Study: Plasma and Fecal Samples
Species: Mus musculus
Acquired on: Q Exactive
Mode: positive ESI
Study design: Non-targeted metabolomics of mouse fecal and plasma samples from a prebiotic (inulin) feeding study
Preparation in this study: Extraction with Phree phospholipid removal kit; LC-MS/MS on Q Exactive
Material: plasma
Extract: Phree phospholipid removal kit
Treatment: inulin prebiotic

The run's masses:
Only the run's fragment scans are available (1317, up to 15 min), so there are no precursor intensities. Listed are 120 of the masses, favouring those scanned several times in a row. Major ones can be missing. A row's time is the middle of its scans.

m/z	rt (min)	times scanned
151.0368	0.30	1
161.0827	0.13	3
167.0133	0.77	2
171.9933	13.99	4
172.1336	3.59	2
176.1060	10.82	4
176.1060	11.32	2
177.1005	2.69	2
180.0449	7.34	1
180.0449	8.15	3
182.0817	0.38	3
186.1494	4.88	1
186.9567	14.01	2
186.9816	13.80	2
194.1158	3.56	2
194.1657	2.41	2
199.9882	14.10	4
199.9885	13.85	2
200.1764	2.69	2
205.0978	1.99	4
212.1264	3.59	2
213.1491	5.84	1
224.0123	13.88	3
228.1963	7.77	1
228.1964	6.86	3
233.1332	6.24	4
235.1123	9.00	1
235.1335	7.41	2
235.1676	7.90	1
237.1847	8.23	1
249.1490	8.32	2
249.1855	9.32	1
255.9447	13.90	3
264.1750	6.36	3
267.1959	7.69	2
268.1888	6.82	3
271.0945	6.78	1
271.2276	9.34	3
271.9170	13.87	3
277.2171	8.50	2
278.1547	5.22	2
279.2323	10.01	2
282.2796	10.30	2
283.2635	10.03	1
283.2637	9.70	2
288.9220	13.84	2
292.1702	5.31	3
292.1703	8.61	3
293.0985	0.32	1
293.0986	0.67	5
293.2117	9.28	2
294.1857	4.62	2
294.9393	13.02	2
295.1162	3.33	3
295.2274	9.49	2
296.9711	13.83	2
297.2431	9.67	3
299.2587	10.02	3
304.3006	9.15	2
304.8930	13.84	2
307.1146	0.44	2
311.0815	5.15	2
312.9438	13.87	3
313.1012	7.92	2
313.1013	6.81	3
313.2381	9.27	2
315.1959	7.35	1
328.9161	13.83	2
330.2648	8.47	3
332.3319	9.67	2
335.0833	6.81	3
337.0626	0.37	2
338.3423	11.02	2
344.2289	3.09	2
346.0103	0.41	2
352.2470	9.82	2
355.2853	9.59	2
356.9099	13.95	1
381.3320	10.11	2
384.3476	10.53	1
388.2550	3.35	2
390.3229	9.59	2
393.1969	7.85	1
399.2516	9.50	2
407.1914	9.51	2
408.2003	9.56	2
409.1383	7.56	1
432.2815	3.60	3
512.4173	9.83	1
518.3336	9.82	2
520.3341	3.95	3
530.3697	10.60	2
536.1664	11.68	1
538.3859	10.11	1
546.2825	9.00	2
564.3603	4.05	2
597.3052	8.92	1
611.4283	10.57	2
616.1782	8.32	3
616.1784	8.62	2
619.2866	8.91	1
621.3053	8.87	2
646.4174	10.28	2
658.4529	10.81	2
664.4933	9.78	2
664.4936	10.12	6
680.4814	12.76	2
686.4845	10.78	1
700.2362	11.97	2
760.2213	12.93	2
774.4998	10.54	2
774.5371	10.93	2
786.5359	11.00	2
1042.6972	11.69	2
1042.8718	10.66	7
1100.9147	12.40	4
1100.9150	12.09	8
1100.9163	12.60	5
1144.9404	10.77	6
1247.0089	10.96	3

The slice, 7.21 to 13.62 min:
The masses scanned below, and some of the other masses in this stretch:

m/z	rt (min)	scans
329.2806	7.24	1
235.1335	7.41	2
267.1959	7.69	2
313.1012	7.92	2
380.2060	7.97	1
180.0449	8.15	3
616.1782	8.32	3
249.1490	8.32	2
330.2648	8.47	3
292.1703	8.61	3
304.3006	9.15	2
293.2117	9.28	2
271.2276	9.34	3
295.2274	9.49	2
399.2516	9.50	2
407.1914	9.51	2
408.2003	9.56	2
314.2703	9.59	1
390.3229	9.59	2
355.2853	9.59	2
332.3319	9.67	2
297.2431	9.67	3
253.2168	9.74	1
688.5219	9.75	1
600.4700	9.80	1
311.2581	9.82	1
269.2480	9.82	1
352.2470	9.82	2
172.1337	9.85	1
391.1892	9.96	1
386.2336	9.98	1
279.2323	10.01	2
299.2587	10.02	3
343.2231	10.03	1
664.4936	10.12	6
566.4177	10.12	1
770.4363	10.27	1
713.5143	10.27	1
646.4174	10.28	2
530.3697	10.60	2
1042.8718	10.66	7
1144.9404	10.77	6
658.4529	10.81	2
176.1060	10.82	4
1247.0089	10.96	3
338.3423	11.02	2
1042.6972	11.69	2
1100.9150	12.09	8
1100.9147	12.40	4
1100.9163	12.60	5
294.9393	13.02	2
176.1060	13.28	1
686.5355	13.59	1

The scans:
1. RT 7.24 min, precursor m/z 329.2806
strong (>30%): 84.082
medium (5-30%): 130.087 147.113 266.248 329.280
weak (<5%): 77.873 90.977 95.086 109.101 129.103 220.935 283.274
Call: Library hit: Lauroyl Lysine; C18H36N2O3; [M+H]+; CCCCCCCCCCCC(=O)NCCCCC(N)C(=O)O. Chain isomers are possible.
Fragment ions:
  84.082 C5H10N+
  129.103 C6H13N2O+
  130.087 C6H12NO2+
  147.113 C6H15N2O2+
  266.248 C17H32NO+
  329.280 C18H37N2O3+ (precursor)

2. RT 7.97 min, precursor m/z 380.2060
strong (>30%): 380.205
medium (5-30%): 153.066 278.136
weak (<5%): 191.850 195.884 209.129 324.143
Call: Neutral losses: C4H8 to 324.143. Fragments with one fitting formula: 153.066 C7H9N2O2+. Formula: undetermined. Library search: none.

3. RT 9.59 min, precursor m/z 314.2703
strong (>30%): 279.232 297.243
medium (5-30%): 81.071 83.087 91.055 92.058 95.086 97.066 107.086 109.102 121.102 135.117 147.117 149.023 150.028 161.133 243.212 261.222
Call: C18H36NO3+; most likely C18H32O3 as [M+NH4]+. No structure assigned. (p = 0.80).
Fragment ions:
  81.071 C6H9+
  83.087 C6H11+
  91.055 C7H7+
  95.086 C7H11+
  97.066 C6H9O+
  107.086 C8H11+
  109.102 C8H13+
  121.102 C9H13+
  135.117 C10H15+
  147.117 C11H15+
  161.133 C12H17+
  243.212 C18H27+
  261.222 C18H29O+
  279.232 C18H31O2+
  297.243 C18H33O3+

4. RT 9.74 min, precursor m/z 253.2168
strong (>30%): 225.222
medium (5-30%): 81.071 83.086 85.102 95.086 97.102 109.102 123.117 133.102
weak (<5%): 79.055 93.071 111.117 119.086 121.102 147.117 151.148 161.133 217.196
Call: Composition C16H29O2+; not identified further. (p = 1.00).
Fragment ions:
  81.071 C6H9+
  83.086 C6H11+
  85.102 C6H13+
  95.086 C7H11+
  97.102 C7H13+
  109.102 C8H13+
  123.117 C9H15+
  133.102 C10H13+
  225.222 C15H29O+

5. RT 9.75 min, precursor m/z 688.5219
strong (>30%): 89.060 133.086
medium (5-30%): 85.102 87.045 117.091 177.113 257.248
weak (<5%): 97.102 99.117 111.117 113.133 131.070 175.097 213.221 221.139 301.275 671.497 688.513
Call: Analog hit: Polidocanol | CCCCCCCCCCCCOCCOCCOCCOCCOCCOCCOCCOCCOCCO | [M+NH4]+ | delta +88.0524 | +C4H8O2. Likely C34H70O12, observed as [M+NH4]+. The scaffold is a hypothesis.
Fragment ions:
  85.102 C6H13+
  87.045 C4H7O2+
  89.060 C4H9O2+
  97.102 C7H13+
  99.117 C7H15+
  111.117 C8H15+
  113.133 C8H17+
  117.091 C6H13O2+
  131.070 C6H11O3+
  133.086 C6H13O3+
  175.097 C8H15O4+
  177.113 C8H17O4+
  213.221 C14H29O+
  221.139 C10H21O5+
  257.248 C16H33O2+
  301.275 C18H37O3+
  671.497 C34H71O12+

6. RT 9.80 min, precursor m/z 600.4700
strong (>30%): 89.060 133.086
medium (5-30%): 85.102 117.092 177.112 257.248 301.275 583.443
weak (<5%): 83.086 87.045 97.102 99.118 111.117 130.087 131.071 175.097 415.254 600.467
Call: C30H66NO10+; most likely C30H62O10 as [M+NH4]+. No structure assigned. (p = 0.97).
Possible structures for C30H62O10 [M+NH4]+ (probability):
  CCCCCCCCCCOCC(C)OCC(C)OCCOCCOCCOCCOCCOCCOCCO: 0.51
  Polidocanol, CCCCCCCCCCCCOCCOCCOCCOCCOCCOCCOCCOCCOCCO: 0.03
  not listed: 0.46
Fragment ions:
  85.102 C6H13+
  89.060 C4H9O2+
  117.092 C6H13O2+
  133.086 C6H13O3+
  177.112 C8H17O4+
  257.248 C16H33O2+
  301.275 C18H37O3+
  415.254 C18H39O10+
  583.443 C30H63O10+
  600.467 C30H66NO10+ (precursor)

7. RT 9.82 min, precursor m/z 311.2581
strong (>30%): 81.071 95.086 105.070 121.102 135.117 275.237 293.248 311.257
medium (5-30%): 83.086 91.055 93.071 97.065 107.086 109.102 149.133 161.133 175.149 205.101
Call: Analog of FA 20:2; mass difference +1.9793, +O -CH2. Ion C19H35O3+, neutral C19H34O3. The link is tentative.
Fragment ions:
  81.071 C6H9+
  83.086 C6H11+
  91.055 C7H7+
  93.071 C7H9+
  95.086 C7H11+
  97.065 C6H9O+
  105.070 C8H9+
  107.086 C8H11+
  109.102 C8H13+
  121.102 C9H13+
  135.117 C10H15+
  149.133 C11H17+
  161.133 C12H17+
  275.237 C19H31O+
  293.248 C19H33O2+
  311.257 C19H35O3+ (precursor)

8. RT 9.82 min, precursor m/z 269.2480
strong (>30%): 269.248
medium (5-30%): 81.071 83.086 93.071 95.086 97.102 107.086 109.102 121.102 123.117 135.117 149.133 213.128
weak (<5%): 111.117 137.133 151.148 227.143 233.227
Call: Composition C17H33O2+; not identified further. (p = 1.00).
Fragment ions:
  81.071 C6H9+
  83.086 C6H11+
  93.071 C7H9+
  95.086 C7H11+
  97.102 C7H13+
  107.086 C8H11+
  109.102 C8H13+
  111.117 C8H15+
  121.102 C9H13+
  123.117 C9H15+
  135.117 C10H15+
  137.133 C10H17+
  151.148 C11H19+
  233.227 C17H29+
  269.248 C17H33O2+ (precursor)

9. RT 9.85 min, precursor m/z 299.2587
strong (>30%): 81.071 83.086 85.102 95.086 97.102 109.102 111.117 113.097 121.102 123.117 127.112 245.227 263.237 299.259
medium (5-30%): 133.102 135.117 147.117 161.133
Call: Composition C18H35O3+; not identified further. (p = 1.00).
Fragment ions:
  81.071 C6H9+
  83.086 C6H11+
  85.102 C6H13+
  95.086 C7H11+
  97.102 C7H13+
  109.102 C8H13+
  111.117 C8H15+
  113.097 C7H13O+
  121.102 C9H13+
  123.117 C9H15+
  127.112 C8H15O+
  133.102 C10H13+
  135.117 C10H15+
  147.117 C11H15+
  161.133 C12H17+
  245.227 C18H29+
  263.237 C18H31O+
  299.259 C18H35O3+ (precursor)

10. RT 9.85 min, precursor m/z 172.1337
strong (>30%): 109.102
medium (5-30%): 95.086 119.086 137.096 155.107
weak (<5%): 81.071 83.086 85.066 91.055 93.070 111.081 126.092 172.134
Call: Composition C9H18NO2+; not identified further. (p = 1.00).
Fragment ions:
  81.071 C6H9+
  83.086 C6H11+
  95.086 C7H11+
  109.102 C8H13+
  119.086 C9H11+
  137.096 C9H13O+
  155.107 C9H15O2+
  172.134 C9H18NO2+ (precursor)

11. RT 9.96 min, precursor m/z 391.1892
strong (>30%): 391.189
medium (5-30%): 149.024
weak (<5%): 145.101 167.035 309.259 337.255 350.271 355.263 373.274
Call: C23H28NaO4+; most likely C23H28O4 as [M+Na]+. No structure assigned. Another ion of the same compound would help confirm this. (p = 0.85).
Fragment ions:
  149.024 C8H5O3+
  167.035 C8H7O4+
  391.189 C23H28NaO4+ (precursor)

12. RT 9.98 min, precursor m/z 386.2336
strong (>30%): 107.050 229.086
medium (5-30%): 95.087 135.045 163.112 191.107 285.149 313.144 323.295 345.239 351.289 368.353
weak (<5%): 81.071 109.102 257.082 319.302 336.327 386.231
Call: Comes out with scan 11, and the two masses fit one molecule, C23H28O4, as [M+Na]+ there and [M+NH4]+ here. The ion is then C23H32NO4+.
Possible structures for C23H28O4 [M+NH4]+ (probability):
  CC(C)(C)c1cc(C=O)cc(Cc2cc(C=O)cc(C(C)(C)C)c2O)c1O: 0.12
  CC(C)(C)c1cc(Cc2ccc(OC=O)c(C(C)(C)C)c2)ccc1OC=O (in silico): 0.03
  not listed: 0.85
Fragment ions:
  81.071 C6H9+
  95.087 C7H11+
  107.050 C7H7O+
  135.045 C8H7O2+
  163.112 C11H15O+
  191.107 C12H15O2+
  229.086 C14H13O3+
  285.149 C18H21O3+
  313.144 C19H21O4+
  386.231 C23H32NO4+ (precursor)

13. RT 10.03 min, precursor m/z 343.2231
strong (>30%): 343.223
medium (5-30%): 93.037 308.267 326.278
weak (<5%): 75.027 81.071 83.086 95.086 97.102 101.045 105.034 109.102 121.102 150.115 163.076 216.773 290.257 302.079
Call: Fragments with one fitting formula: 121.102 C9H13+, 109.102 C8H13+, 95.086 C7H11+, 83.086 C6H11+. Formula: undetermined. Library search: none.

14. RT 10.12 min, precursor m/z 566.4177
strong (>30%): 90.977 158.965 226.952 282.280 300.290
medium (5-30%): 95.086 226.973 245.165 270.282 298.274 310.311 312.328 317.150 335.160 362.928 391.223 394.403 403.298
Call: Fragments with one fitting formula: 95.086 C7H11+. Formula: undetermined. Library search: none.

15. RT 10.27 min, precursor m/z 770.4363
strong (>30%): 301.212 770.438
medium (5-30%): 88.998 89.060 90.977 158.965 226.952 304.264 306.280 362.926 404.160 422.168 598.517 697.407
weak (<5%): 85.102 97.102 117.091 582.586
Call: Fragments with one fitting formula: 117.091 C6H13O2+, 97.102 C7H13+, 89.060 C4H9O2+, 85.102 C6H13+. Often a marker: 89.060 (polyethylene glycol unit); isomers are possible. Formula: undetermined. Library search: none.

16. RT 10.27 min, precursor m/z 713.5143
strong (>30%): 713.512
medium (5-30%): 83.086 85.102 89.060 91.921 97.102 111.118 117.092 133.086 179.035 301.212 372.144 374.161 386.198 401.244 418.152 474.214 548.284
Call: Fragments with one fitting formula: 133.086 C6H13O3+, 117.092 C6H13O2+, 111.118 C8H15+, 97.102 C7H13+, 89.060 C4H9O2+, 85.102 C6H13+, 83.086 C6H11+. Often a marker: 133.086 (polyethylene glycol unit), 89.060 (polyethylene glycol unit); isomers are possible. Formula: undetermined. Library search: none.

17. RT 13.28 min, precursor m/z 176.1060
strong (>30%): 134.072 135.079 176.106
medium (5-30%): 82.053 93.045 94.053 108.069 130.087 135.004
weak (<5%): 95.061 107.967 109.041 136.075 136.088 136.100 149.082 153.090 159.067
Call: Fragments with one fitting formula: 134.072 C7H8N3+. Formula: undetermined. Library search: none.

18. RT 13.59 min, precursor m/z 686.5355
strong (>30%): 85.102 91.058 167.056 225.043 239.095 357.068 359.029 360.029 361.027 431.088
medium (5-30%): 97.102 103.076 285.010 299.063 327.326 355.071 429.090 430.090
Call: Fragments with one fitting formula: 103.076 C5H11O2+, 97.102 C7H13+, 85.102 C6H13+. Formula: undetermined. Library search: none.

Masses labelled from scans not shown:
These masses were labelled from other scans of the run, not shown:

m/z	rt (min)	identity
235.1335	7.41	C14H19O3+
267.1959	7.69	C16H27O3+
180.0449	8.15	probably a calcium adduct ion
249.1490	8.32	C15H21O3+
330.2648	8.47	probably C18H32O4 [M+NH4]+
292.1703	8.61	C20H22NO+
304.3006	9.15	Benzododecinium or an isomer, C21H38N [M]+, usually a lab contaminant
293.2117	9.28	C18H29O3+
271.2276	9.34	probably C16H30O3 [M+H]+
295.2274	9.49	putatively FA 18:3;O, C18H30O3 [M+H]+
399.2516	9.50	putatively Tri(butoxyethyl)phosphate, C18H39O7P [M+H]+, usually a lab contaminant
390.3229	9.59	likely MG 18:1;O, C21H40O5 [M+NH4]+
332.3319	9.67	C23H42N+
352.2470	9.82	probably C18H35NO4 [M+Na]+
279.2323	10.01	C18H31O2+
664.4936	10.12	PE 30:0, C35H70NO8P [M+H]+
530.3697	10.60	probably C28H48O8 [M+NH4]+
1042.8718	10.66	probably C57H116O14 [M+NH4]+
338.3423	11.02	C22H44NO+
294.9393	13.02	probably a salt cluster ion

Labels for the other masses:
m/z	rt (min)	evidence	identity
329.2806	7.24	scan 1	putatively Lauroyl Lysine or an isomer, C18H36N2O3 [M+H]+
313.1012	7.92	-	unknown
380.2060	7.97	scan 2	unknown
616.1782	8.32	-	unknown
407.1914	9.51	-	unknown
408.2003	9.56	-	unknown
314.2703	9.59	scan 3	probably C18H32O3 [M+NH4]+
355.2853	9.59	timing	probably [M+H-H2O]+ of the molecule that gives 390.3229 (likely MG 18:1;O)
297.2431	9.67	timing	probably [M+H]+ of the molecule that gives 314.2703 (C18H32O3)
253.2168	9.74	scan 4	C16H29O2+
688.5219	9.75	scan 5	probably C34H70O12 [M+NH4]+, in a PEG-type series, so probably a contaminant
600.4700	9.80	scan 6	probably C30H62O10 [M+NH4]+, in a PEG-type series, so probably a contaminant
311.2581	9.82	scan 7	C19H35O3+
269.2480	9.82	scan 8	C17H33O2+
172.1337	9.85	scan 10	C9H18NO2+
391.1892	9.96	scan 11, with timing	probably [M+Na]+ of the molecule that gives 386.2336 (C23H28O4)
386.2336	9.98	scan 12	probably C23H28O4 [M+NH4]+
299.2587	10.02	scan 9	C18H35O3+
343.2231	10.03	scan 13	unknown
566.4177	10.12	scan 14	unknown
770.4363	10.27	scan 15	unknown
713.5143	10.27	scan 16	unknown
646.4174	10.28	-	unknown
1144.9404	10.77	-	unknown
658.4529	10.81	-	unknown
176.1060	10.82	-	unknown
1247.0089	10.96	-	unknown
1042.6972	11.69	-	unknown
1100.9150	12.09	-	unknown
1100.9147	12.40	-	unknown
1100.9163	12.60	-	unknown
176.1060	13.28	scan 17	unknown
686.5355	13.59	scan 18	unknown

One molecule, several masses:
- At 9.59 min, 2 masses probably come from one molecule, C18H32O3: 314.2703 [M+NH4]+ and 297.2431 [M+H]+.
- At 9.59 min, 2 masses probably come from one molecule, likely MG 18:1;O (C21H40O5): 390.3229 [M+NH4]+ and 355.2853 [M+H-H2O]+.
- At 9.98 min, 2 masses probably come from one molecule, C23H28O4: 386.2336 [M+NH4]+ and 391.1892 [M+Na]+.